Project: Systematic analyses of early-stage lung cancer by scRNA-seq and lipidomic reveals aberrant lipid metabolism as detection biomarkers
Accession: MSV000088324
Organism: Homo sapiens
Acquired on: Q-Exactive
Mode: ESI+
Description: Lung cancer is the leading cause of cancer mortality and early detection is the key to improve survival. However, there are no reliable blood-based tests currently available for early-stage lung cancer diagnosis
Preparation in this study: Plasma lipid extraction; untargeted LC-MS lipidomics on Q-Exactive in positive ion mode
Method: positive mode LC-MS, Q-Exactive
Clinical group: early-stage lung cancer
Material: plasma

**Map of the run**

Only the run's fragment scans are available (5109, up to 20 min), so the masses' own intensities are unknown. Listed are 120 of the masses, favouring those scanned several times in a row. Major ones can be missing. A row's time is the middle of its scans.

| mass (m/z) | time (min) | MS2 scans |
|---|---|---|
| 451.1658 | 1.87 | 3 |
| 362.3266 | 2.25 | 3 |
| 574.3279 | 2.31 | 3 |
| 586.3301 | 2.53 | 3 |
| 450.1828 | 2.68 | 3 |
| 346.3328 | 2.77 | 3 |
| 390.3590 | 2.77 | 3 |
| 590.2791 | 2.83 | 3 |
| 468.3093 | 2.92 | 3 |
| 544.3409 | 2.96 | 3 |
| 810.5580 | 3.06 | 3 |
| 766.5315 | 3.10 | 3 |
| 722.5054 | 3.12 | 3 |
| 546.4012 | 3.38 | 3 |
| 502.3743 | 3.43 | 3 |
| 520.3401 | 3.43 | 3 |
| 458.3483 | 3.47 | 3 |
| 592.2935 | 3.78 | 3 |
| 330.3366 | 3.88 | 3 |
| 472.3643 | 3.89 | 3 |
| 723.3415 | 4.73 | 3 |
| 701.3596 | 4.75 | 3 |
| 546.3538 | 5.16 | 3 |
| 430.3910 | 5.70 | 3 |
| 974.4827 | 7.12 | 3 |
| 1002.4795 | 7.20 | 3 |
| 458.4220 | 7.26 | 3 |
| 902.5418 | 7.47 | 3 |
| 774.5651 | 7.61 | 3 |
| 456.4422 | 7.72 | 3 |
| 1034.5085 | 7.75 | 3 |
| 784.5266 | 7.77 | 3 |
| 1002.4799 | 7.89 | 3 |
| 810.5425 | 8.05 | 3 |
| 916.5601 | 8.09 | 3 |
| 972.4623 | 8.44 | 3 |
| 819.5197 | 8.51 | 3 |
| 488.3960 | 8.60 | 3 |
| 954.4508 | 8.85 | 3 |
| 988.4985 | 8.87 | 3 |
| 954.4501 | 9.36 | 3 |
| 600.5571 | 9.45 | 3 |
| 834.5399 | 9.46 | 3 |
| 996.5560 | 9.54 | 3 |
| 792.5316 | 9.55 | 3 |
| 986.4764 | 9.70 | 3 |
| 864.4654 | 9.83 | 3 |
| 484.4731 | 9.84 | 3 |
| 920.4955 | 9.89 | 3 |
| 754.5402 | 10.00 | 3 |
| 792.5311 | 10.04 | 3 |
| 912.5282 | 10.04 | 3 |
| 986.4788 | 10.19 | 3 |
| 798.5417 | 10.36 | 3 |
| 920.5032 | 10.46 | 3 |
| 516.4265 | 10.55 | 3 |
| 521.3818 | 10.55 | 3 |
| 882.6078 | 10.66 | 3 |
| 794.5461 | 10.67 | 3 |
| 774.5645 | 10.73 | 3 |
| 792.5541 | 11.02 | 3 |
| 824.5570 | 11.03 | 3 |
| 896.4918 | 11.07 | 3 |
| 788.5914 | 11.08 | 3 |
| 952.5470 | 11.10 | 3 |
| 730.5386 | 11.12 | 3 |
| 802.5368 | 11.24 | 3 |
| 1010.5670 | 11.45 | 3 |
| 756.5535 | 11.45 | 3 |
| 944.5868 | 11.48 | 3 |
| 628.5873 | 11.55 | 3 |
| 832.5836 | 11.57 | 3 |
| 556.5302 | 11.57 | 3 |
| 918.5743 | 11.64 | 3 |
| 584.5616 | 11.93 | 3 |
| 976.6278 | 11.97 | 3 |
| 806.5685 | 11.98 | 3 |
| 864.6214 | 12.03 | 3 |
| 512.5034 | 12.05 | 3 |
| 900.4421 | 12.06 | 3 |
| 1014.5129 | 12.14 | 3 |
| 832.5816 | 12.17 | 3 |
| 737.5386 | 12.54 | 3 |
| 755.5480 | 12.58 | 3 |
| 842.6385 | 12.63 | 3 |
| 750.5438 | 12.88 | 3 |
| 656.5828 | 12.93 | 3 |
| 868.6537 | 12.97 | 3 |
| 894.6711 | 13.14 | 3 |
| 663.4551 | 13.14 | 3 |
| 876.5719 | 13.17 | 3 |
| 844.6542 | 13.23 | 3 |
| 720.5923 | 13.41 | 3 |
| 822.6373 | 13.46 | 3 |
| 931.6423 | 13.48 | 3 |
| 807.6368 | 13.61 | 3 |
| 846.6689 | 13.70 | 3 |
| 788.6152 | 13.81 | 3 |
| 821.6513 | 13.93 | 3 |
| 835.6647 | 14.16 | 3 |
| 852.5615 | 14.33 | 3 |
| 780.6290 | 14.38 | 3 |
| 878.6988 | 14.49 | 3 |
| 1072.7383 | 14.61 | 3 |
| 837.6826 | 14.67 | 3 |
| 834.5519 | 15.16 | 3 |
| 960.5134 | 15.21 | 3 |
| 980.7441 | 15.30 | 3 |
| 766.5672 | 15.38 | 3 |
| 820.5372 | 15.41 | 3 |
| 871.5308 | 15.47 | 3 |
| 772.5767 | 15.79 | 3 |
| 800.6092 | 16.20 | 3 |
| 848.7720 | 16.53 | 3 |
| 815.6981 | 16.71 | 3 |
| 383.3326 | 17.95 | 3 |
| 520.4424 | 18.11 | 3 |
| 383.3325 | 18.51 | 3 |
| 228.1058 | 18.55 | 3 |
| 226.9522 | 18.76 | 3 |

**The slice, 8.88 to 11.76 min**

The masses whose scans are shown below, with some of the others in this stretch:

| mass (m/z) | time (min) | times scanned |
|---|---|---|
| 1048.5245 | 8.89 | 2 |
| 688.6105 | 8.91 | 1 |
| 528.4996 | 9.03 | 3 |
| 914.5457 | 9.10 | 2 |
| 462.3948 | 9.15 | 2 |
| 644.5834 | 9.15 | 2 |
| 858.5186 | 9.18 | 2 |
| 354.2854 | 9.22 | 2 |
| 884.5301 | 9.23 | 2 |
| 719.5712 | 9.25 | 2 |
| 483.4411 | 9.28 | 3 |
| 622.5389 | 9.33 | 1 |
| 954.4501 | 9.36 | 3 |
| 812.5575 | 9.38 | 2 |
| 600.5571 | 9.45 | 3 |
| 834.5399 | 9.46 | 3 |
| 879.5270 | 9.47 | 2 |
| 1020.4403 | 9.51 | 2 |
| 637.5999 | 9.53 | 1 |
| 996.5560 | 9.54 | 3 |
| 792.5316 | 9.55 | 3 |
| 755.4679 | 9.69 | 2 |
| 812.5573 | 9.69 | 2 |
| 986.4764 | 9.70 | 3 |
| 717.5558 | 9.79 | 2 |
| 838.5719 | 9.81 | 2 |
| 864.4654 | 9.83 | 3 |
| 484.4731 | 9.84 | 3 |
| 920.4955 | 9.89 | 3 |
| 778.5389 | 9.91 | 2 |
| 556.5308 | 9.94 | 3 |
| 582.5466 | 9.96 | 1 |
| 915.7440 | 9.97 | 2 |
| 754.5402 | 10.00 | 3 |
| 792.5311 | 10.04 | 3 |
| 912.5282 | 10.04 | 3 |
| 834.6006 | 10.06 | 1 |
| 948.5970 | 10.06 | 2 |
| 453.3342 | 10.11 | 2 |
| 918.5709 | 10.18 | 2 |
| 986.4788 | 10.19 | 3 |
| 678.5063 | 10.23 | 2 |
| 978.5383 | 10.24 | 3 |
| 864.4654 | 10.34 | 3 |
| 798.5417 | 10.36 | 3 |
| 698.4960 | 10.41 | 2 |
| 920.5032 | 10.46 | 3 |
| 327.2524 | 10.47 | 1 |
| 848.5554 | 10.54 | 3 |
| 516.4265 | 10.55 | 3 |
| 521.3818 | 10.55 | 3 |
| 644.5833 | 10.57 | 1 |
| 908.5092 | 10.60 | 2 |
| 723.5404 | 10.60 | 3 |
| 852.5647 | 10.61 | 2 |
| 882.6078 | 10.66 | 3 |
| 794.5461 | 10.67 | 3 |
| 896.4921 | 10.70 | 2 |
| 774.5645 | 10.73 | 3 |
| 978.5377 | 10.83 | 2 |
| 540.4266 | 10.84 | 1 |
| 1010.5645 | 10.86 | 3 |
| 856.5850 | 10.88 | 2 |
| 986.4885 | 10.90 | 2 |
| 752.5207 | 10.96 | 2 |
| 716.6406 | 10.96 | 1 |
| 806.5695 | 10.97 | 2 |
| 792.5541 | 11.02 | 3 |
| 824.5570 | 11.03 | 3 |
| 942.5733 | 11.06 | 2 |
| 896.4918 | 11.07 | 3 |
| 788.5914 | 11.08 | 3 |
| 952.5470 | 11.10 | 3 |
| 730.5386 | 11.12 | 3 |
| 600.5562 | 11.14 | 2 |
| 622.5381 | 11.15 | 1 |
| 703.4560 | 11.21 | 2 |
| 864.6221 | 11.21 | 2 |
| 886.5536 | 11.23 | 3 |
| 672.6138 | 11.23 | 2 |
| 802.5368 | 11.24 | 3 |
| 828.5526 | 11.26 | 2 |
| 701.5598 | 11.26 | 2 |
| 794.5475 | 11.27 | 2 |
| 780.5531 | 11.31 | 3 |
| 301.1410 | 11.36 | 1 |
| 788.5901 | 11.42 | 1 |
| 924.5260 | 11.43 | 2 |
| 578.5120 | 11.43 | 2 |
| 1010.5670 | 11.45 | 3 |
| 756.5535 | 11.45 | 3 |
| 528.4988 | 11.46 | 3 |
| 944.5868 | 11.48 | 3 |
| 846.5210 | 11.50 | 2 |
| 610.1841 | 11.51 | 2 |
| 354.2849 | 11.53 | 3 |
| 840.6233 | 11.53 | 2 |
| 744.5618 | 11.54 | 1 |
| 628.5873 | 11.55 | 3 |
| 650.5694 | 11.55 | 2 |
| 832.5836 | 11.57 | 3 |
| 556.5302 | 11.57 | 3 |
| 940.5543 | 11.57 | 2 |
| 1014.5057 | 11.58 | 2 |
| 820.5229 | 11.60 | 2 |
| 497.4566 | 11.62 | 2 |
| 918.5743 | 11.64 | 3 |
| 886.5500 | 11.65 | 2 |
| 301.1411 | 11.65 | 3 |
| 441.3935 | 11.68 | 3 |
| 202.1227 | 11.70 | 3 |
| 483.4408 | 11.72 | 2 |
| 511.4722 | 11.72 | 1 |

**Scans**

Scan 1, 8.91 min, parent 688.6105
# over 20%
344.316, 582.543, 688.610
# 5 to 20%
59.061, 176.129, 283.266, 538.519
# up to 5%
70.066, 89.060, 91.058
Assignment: By mass alone: 89.060 C4H9O2+, 70.066 C4H8N+, 59.061 C2H7N2+.

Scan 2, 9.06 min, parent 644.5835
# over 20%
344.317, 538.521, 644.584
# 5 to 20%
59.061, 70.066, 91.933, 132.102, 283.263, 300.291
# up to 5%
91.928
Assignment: Tentative formulas, best first: C38H78NO6+ 0.63. Under C38H78NO6+: peaks explained: 538.521 C34H68NO3+, 344.317 C20H42NO3+, 300.291 C18H38NO2+, 283.263 C18H35O2+.

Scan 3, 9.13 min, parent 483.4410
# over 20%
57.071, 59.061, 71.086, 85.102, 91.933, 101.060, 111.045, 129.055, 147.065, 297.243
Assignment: C30H59O4+; most likely C30H58O4 as [M+H]+. No structure assigned. (p = 0.97). Likely class: Fatty Acyls.
Peaks: 57.071: C4H9+ | 71.086: C5H11+ | 85.102: C6H13+ | 101.060: C5H9O2+ | 111.045: C6H7O2+ | 129.055: C6H9O3+ | 147.065: C6H11O4+ | 297.243: C18H33O3+ loss of C12H26O
Possible structures for C30H58O4 [M+H]+ (probability): bis(10-methylundecyl) hexanedioate, CC(C)CCCCCCCCCOC(=O)CCCCC(=O)OCCCCCCCCCC(C)C 24% | didodecyl hexanedioate, CCCCCCCCCCCCOC(=O)CCCCC(=O)OCCCCCCCCCCCC 9% | bis(2-ethyldecyl) hexanedioate, CCCCCCCCC(CC)COC(=O)CCCCC(=O)OCC(CC)CCCCCCCC 5% | bis(2-butyloctyl) hexanedioate, CCCCCCC(CCCC)COC(=O)CCCCC(=O)OCC(CCCC)CCCCCC 4% | not listed 58%

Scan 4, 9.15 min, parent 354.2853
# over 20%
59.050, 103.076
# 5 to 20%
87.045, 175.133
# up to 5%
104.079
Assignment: C17H40NO6+; most likely C17H36O6 as [M+NH4]+. No structure assigned. (p = 0.95). Likely class: Organooxygen compounds.
Peaks: 59.050: C3H7O+ | 87.045: C4H7O2+ | 103.076: C5H11O2+ | 175.133: C9H19O3+
Possible structures for C17H36O6 [M+NH4]+ (probability): CCCCOCCOCCOCOCCOCCOCCCC 42% | not listed 58%

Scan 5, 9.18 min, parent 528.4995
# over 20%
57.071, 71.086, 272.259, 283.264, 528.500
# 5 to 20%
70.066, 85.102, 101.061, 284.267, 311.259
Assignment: Tentative composition C32H66NO4+. (p = 0.53).
Peaks: 57.071: C4H9+ | 71.086: C5H11+ | 85.102: C6H13+ | 101.061: C5H9O2+ | 272.259: C16H34NO2+ | 283.264: C18H35O2+ | 528.500: C32H66NO4+ precursor

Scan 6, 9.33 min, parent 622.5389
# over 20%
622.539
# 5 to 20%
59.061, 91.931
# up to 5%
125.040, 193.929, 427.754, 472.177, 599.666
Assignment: Tentative composition C36H73NNaO5+. Another ion of the same compound would help confirm this.

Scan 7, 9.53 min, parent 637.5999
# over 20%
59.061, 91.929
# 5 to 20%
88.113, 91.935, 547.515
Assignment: By mass alone: 88.113 C5H14N+, 59.061 C2H7N2+.

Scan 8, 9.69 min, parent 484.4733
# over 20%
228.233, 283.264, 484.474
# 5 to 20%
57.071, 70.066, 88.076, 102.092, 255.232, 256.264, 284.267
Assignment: Tentative composition C30H62NO3+. (p = 0.75).
Peaks: 57.071: C4H9+ | 70.066: C4H8N+ | 88.076: C4H10NO+ | 102.092: C5H12NO+ | 228.233: C14H30NO+ | 255.232: C16H31O2+ | 256.264: C16H34NO+ | 283.264: C18H35O2+ | 484.474: C30H62NO3+ precursor

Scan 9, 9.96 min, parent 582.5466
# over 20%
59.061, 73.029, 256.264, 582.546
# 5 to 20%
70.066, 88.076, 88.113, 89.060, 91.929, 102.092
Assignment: Tentative composition C36H72NO4+. (p = 0.55).
Peaks: 70.066: C4H8N+ | 73.029: C3H5O2+ | 88.076: C4H10NO+ | 88.113: C5H14N+ | 102.092: C5H12NO+ | 256.264: C16H34NO+ | 582.546: C36H72NO4+ precursor

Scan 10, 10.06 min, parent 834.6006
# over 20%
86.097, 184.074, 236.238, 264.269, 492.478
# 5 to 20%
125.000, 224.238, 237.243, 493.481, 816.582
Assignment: By mass alone: 86.097 C5H12N+.

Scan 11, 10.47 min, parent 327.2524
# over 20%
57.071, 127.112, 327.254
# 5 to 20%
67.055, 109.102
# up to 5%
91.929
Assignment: Tentative composition C19H35O4+.
Peaks: 57.071: C4H9+ | 67.055: C5H7+ | 109.102: C8H13+ | 127.112: C8H15O+ | 327.254: C19H35O4+ precursor

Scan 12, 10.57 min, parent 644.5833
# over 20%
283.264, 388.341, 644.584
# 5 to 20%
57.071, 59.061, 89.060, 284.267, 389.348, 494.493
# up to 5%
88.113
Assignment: Tentative composition C38H78NO6+. (p = 0.64).
Peaks: 57.071: C4H9+ | 88.113: C5H14N+ | 283.264: C18H35O2+ | 388.341: C22H46NO4+ | 494.493: C32H64NO2+ loss of C6H14O4 | 644.584: C38H78NO6+ precursor

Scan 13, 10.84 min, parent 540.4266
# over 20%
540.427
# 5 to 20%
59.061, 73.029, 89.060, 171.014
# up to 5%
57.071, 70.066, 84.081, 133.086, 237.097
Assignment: Tentative composition C31H58NO6+. This scan alone may not settle the call.

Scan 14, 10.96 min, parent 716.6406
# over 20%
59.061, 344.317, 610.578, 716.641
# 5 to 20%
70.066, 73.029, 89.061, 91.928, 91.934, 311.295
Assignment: By mass alone: 89.061 C4H9O2+, 73.029 C3H5O2+, 70.066 C4H8N+, 59.061 C2H7N2+.

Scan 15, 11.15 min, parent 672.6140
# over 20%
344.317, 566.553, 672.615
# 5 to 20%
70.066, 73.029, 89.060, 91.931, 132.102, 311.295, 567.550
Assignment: C40H82NO6+; most likely C40H81NO6 as [M+H]+. No structure assigned. (p = 0.75).
Peaks: 70.066: C4H8N+ | 73.029: C3H5O2+ | 132.102: C6H14NO2+ | 311.295: C20H39O2+ | 344.317: C20H42NO3+ | 566.553: C36H72NO3+ loss of C4H10O3 | 672.615: C40H82NO6+ precursor

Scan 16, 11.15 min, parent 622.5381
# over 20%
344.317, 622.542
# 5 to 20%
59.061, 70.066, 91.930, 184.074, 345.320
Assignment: By mass alone: 70.066 C4H8N+, 59.061 C2H7N2+.

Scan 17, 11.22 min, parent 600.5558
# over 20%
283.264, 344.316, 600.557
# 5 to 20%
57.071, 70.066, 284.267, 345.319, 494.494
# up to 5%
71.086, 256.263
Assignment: Tentative formulas, best first: C36H74NO5+ 0.64. Under C36H74NO5+: peaks explained: 494.494 C32H64NO2+, 344.316 C20H42NO3+, 283.264 C18H35O2+, 256.263 C16H34NO+, 71.086 C5H11+, 57.071 C4H9+.

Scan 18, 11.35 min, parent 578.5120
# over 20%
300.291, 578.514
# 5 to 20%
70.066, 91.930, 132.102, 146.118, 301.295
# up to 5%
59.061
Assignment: Tentative composition C34H69NNaO4+. Another ion of the same compound would help confirm this. (p = 0.81).
Peaks: 70.066: C4H8N+ | 132.102: C6H14NO2+ | 146.118: C7H16NO2+ | 300.291: C18H38NO2+ | 578.514: C34H69NNaO4+ precursor

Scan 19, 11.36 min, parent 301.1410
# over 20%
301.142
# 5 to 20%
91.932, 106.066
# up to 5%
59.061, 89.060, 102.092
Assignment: By mass alone: 106.066 C7H8N+, 89.060 C4H9O2+, 59.061 C2H7N2+.

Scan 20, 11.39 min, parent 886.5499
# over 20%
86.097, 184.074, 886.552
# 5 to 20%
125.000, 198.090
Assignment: Tentative composition C48H82NNaO10P+. Another ion of the same compound would help confirm this. (p = 0.54).
Peaks: 86.097: C5H12N+ | 886.552: C48H82NNaO10P+ precursor

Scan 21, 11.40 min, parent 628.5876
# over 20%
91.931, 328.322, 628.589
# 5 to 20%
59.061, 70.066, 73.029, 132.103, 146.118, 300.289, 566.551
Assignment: By mass alone: 73.029 C3H5O2+, 70.066 C4H8N+, 59.061 C2H7N2+.

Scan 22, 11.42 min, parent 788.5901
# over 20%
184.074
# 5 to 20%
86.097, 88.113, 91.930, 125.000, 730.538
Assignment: Tentative composition C42H83N3O8P+. (p = 0.67).
Peaks: 86.097: C5H12N+ | 88.113: C5H14N+ | 125.000: C2H6O4P+ | 730.538: C40H77NO8P+ loss of C2H6N2

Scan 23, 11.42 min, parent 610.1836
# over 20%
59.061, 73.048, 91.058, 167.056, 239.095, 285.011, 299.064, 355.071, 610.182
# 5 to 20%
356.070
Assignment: Likely siloxane background ion. (p = 0.95)

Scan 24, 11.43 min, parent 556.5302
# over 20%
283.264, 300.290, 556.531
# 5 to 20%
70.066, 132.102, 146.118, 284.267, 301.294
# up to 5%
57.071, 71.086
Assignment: Tentative composition C34H70NO4+. (p = 0.88).
Peaks: 57.071: C4H9+ | 70.066: C4H8N+ | 71.086: C5H11+ | 132.102: C6H14NO2+ | 146.118: C7H16NO2+ | 283.264: C18H35O2+ | 300.290: C18H38NO2+ | 556.531: C34H70NO4+ precursor

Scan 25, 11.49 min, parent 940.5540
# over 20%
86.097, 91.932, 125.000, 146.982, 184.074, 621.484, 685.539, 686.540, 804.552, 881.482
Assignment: Losses from the precursor: C3H9N to 881.482. By mass alone: 86.097 C5H12N+.

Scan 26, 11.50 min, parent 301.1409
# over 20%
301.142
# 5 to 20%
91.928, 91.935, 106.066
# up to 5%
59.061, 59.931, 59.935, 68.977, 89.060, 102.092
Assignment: By mass alone: 106.066 C7H8N+, 89.060 C4H9O2+, 59.061 C2H7N2+.

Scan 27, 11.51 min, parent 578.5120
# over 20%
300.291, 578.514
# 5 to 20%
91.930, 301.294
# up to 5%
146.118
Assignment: Tentative composition C34H69NNaO4+. Another ion of the same compound would help confirm this. (p = 0.86).
Peaks: 146.118: C7H16NO2+ | 300.291: C18H38NO2+ | 578.514: C34H69NNaO4+ precursor

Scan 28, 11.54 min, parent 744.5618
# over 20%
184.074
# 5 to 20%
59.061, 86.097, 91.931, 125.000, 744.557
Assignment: Tentative composition C41H79NO8P+. This scan alone may not settle the call. (p = 0.71).
Peaks: 86.097: C5H12N+ | 125.000: C2H6O4P+ | 184.074: C5H15NO4P+ | 744.557: C41H79NO8P+ precursor

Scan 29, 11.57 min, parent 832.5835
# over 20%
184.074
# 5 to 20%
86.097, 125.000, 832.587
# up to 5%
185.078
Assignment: phosphatidylcholine; PC 40:7; C48H82NO8P; [M+H]+. Only the total of carbons and double bonds is known.
Peaks: 86.097: C5H12N+ | 125.000: C2H6O4P+ | 184.074: C5H15NO4P+ | 832.587: C48H83NO8P+ precursor

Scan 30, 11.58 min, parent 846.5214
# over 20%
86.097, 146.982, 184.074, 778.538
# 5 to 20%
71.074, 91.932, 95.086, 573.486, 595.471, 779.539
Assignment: By mass alone: 95.086 C7H11+, 86.097 C5H12N+.

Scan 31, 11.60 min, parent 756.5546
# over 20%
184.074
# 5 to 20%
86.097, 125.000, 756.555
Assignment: Lipid: PC 34:3 (C42H78NO8P, [M+H]+).
Peaks: 86.097: C5H12N+ | 125.000: C2H6O4P+ | 184.074: C5H15NO4P+ | 756.555: C42H79NO8P+ precursor

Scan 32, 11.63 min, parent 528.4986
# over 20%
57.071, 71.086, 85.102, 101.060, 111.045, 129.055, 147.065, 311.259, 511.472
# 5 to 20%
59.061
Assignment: The ion is C32H66NO4+. (p = 1.00). Likely class: Fatty Acyls.
Peaks: 57.071: C4H9+ | 71.086: C5H11+ | 85.102: C6H13+ | 101.060: C5H9O2+ | 111.045: C6H7O2+ | 129.055: C6H9O3+ | 147.065: C6H11O4+ | 511.472: C32H63O4+ loss of NH3

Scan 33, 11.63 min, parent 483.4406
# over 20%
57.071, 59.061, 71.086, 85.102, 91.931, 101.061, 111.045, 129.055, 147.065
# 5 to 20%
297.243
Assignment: C30H59O4+; most likely C30H58O4 as [M+H]+. No structure assigned. (p = 0.97). Likely class: Fatty Acyls.
Peaks: 57.071: C4H9+ | 71.086: C5H11+ | 85.102: C6H13+ | 101.061: C5H9O2+ | 111.045: C6H7O2+ | 129.055: C6H9O3+ | 147.065: C6H11O4+ | 297.243: C18H33O3+ loss of C12H26O
Possible structures for C30H58O4 [M+H]+ (probability): bis(10-methylundecyl) hexanedioate, CC(C)CCCCCCCCCOC(=O)CCCCC(=O)OCCCCCCCCCC(C)C 24% | didodecyl hexanedioate, CCCCCCCCCCCCOC(=O)CCCCC(=O)OCCCCCCCCCCCC 9% | bis(2-ethyldecyl) hexanedioate, CCCCCCCCC(CC)COC(=O)CCCCC(=O)OCC(CC)CCCCCCCC 5% | bis(2-butyloctyl) hexanedioate, CCCCCCC(CCCC)COC(=O)CCCCC(=O)OCC(CCCC)CCCCCC 4% | not listed 58%

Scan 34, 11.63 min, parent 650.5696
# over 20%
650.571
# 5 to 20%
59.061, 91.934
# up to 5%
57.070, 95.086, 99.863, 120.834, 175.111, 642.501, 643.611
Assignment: By mass alone: 95.086 C7H11+, 59.061 C2H7N2+, 57.070 C4H9+.

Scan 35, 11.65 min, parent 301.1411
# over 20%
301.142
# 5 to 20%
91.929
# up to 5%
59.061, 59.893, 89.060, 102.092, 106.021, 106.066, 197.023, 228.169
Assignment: By mass alone: 106.066 C7H8N+, 89.060 C4H9O2+, 59.061 C2H7N2+.

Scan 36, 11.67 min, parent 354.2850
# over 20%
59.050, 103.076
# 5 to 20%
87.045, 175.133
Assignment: C17H40NO6+; most likely C17H36O6 as [M+NH4]+. No structure assigned. (p = 0.95). Likely class: Organooxygen compounds.
Peaks: 59.050: C3H7O+ | 87.045: C4H7O2+ | 103.076: C5H11O2+ | 175.133: C9H19O3+
Possible structures for C17H36O6 [M+NH4]+ (probability): CCCCOCCOCCOCOCCOCCOCCCC 42% | not listed 58%

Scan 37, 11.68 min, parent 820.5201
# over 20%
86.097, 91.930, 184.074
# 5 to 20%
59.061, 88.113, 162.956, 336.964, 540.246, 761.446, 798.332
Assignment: By mass alone: 88.113 C5H14N+, 86.097 C5H12N+, 59.061 C2H7N2+.

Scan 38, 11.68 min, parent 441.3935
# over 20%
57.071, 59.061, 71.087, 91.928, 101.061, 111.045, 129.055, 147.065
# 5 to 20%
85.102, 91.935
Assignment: C27H53O4+; most likely C27H52O4 as [M+H]+. No structure assigned. (p = 0.89). Likely class: Fatty Acyls.
Peaks: 57.071: C4H9+ | 71.087: C5H11+ | 85.102: C6H13+ | 101.061: C5H9O2+ | 111.045: C6H7O2+ | 129.055: C6H9O3+ | 147.065: C6H11O4+
Possible structures for C27H52O4 [M+H]+ (probability): CCCCCCCCCCCCCOC(=O)CCCCC(=O)OCCCCCCCC (in silico) 14% | not listed 86%

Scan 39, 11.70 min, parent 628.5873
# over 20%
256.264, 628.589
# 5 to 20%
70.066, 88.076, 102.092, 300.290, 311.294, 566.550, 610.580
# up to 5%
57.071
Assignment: Precursor ion composition C38H78NO5+; no structure assigned.
Peaks: 57.071: C4H9+ | 70.066: C4H8N+ | 88.076: C4H10NO+ | 102.092: C5H12NO+ | 256.264: C16H34NO+ | 300.290: C18H38NO2+ | 311.294: C20H39O2+ | 566.550: C36H72NO3+ loss of C2H6O2 | 610.580: C38H76NO4+ loss of H2O | 628.589: C38H78NO5+ precursor

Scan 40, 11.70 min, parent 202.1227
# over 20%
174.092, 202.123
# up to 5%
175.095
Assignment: The ion is C13H16NO+. (p = 1.00).
Peaks: 174.092: C11H12NO+ loss of C2H4 | 202.123: C13H16NO+ precursor

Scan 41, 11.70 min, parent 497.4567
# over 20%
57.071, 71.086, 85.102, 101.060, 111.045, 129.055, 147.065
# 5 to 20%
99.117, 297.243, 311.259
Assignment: The ion is C31H61O4+. (p = 0.98). Likely class: Fatty Acyls.
Peaks: 57.071: C4H9+ | 71.086: C5H11+ | 85.102: C6H13+ | 99.117: C7H15+ | 101.060: C5H9O2+ | 111.045: C6H7O2+ | 129.055: C6H9O3+ | 147.065: C6H11O4+ | 297.243: C18H33O3+ | 311.259: C19H35O3+ loss of C12H26O

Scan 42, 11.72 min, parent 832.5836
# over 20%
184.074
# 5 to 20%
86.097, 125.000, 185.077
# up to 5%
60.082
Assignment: [M+H]+ of PC 40:7, C48H82NO8P (rule-based lipid annotation). Sum composition; the individual chains are not resolved.
Peaks: 60.082: C3H10N+ | 86.097: C5H12N+ | 125.000: C2H6O4P+ | 184.074: C5H15NO4P+

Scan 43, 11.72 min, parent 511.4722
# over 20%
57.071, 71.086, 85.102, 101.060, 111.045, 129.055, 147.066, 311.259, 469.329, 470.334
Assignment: The ion is C32H63O4+. (p = 0.99). Likely class: Fatty Acyls.
Peaks: 57.071: C4H9+ | 71.086: C5H11+ | 85.102: C6H13+ | 101.060: C5H9O2+ | 111.045: C6H7O2+ | 129.055: C6H9O3+ | 147.066: C6H11O4+ | 311.259: C19H35O3+

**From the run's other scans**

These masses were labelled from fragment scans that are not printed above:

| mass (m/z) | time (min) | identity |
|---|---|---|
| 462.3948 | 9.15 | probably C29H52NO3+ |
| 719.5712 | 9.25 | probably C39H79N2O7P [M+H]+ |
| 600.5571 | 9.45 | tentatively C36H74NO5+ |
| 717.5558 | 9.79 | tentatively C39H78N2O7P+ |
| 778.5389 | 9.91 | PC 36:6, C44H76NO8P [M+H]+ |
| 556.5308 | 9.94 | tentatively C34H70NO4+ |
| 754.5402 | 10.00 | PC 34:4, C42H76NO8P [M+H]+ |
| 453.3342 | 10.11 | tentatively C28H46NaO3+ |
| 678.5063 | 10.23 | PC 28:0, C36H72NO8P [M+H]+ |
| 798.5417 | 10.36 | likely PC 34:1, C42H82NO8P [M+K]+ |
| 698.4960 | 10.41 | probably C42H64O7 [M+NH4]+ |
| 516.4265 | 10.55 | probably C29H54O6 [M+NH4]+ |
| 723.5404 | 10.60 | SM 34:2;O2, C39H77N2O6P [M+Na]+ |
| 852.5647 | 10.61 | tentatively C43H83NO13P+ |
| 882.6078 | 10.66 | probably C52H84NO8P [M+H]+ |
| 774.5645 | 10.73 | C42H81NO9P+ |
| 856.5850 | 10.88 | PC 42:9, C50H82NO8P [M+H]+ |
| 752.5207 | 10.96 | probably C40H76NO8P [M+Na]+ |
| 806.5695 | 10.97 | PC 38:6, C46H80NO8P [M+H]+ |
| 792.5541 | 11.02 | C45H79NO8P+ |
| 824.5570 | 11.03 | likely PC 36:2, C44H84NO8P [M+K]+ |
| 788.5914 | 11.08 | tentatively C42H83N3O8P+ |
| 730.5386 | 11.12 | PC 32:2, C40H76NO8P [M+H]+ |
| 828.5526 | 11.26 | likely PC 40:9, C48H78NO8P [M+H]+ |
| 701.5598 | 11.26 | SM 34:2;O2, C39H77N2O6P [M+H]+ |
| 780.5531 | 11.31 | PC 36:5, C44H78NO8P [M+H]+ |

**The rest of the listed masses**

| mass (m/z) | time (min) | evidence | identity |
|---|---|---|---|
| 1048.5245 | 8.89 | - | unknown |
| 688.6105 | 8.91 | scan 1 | unknown |
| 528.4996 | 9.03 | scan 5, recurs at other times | tentatively C32H66NO4+ (perhaps background, or a peak's tail) |
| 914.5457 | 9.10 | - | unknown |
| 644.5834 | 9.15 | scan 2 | unknown |
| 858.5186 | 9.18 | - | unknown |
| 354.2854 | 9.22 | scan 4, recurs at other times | probably C17H36O6 [M+NH4]+ (perhaps background, or a peak's tail) |
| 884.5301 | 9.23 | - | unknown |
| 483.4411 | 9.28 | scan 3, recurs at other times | probably C30H58O4 [M+H]+ (perhaps background, or a peak's tail) |
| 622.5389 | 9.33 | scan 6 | tentatively C36H73NNaO5+ |
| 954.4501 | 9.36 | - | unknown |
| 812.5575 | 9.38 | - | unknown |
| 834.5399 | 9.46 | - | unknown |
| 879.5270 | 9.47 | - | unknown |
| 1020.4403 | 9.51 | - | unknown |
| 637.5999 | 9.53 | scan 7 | unknown |
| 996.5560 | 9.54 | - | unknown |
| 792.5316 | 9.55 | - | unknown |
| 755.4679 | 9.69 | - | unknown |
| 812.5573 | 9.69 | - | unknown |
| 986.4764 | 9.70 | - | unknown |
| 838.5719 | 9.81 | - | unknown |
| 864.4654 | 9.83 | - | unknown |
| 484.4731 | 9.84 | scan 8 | tentatively C30H62NO3+ |
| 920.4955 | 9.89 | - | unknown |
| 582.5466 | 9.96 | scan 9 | tentatively C36H72NO4+ |
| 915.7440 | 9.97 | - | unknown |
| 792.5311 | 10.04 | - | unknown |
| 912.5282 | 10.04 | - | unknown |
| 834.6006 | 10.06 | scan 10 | unknown |
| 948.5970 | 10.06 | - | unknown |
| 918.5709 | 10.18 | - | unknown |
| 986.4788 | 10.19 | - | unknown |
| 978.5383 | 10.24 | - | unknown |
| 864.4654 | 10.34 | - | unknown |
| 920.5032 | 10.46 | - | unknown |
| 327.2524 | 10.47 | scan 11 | tentatively C19H35O4+ |
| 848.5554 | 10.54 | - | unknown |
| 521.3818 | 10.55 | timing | probably [M+Na]+ of the molecule that gives 516.4265 (C29H54O6) |
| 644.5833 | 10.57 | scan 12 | tentatively C38H78NO6+ |
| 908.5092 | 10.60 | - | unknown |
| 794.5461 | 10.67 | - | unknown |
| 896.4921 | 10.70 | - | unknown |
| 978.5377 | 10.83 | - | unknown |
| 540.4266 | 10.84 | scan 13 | tentatively C31H58NO6+ |
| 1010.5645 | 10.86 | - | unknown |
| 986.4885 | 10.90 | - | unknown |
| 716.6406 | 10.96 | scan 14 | unknown |
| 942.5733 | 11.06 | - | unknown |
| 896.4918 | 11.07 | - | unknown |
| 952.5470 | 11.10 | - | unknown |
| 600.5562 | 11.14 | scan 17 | unknown |
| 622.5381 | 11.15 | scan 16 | unknown |
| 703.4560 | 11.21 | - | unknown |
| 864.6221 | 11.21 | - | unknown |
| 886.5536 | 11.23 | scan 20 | tentatively C48H82NNaO10P+ |
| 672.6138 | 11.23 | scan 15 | probably C40H81NO6 [M+H]+ |
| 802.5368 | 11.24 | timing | probably [M+Na]+ of the molecule that gives 780.5531 (PC 36:5) |
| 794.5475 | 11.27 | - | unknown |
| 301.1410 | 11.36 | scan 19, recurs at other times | unknown (perhaps background, or a peak's tail) |
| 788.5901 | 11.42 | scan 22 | tentatively C42H83N3O8P+ |
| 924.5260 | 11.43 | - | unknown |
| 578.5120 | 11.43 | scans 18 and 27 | tentatively C34H69NNaO4+ |
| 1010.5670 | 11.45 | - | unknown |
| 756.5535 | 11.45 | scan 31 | PC 34:3, C42H78NO8P [M+H]+ |
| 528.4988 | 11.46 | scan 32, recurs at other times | C32H66NO4+ (perhaps background, or a peak's tail) |
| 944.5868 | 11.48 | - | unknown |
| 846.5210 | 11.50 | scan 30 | unknown |
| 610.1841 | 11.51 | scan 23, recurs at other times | probably a siloxane background ion (perhaps background, or a peak's tail) |
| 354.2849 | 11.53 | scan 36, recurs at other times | probably C17H36O6 [M+NH4]+ (perhaps background, or a peak's tail) |
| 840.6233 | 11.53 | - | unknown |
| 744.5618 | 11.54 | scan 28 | tentatively C41H79NO8P+ |
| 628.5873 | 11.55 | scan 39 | C38H78NO5+ |
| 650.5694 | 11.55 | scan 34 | unknown |
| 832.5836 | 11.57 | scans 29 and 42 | PC 40:7, C48H82NO8P [M+H]+ |
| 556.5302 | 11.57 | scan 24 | tentatively C34H70NO4+ |
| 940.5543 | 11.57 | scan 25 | unknown |
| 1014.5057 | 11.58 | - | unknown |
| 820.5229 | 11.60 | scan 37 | unknown |
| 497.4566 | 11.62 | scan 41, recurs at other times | C31H61O4+ (perhaps background, or a peak's tail) |
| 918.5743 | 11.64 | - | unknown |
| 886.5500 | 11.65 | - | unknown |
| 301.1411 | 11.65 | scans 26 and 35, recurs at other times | unknown (perhaps background, or a peak's tail) |
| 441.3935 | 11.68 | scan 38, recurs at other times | probably C27H52O4 [M+H]+ (perhaps background, or a peak's tail) |
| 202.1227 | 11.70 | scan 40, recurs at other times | C13H16NO+ (perhaps background, or a peak's tail) |
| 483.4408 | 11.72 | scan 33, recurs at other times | probably C30H58O4 [M+H]+ (perhaps background, or a peak's tail) |
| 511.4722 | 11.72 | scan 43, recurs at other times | C32H63O4+ (perhaps background, or a peak's tail) |

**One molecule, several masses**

- At 10.55 min, 2 masses probably come from one molecule, C29H54O6: 516.4265 [M+NH4]+ and 521.3818 [M+Na]+.
- At 11.31 min, 2 masses probably come from one molecule, PC 36:5 (C44H78NO8P): 780.5531 [M+H]+ and 802.5368 [M+Na]+.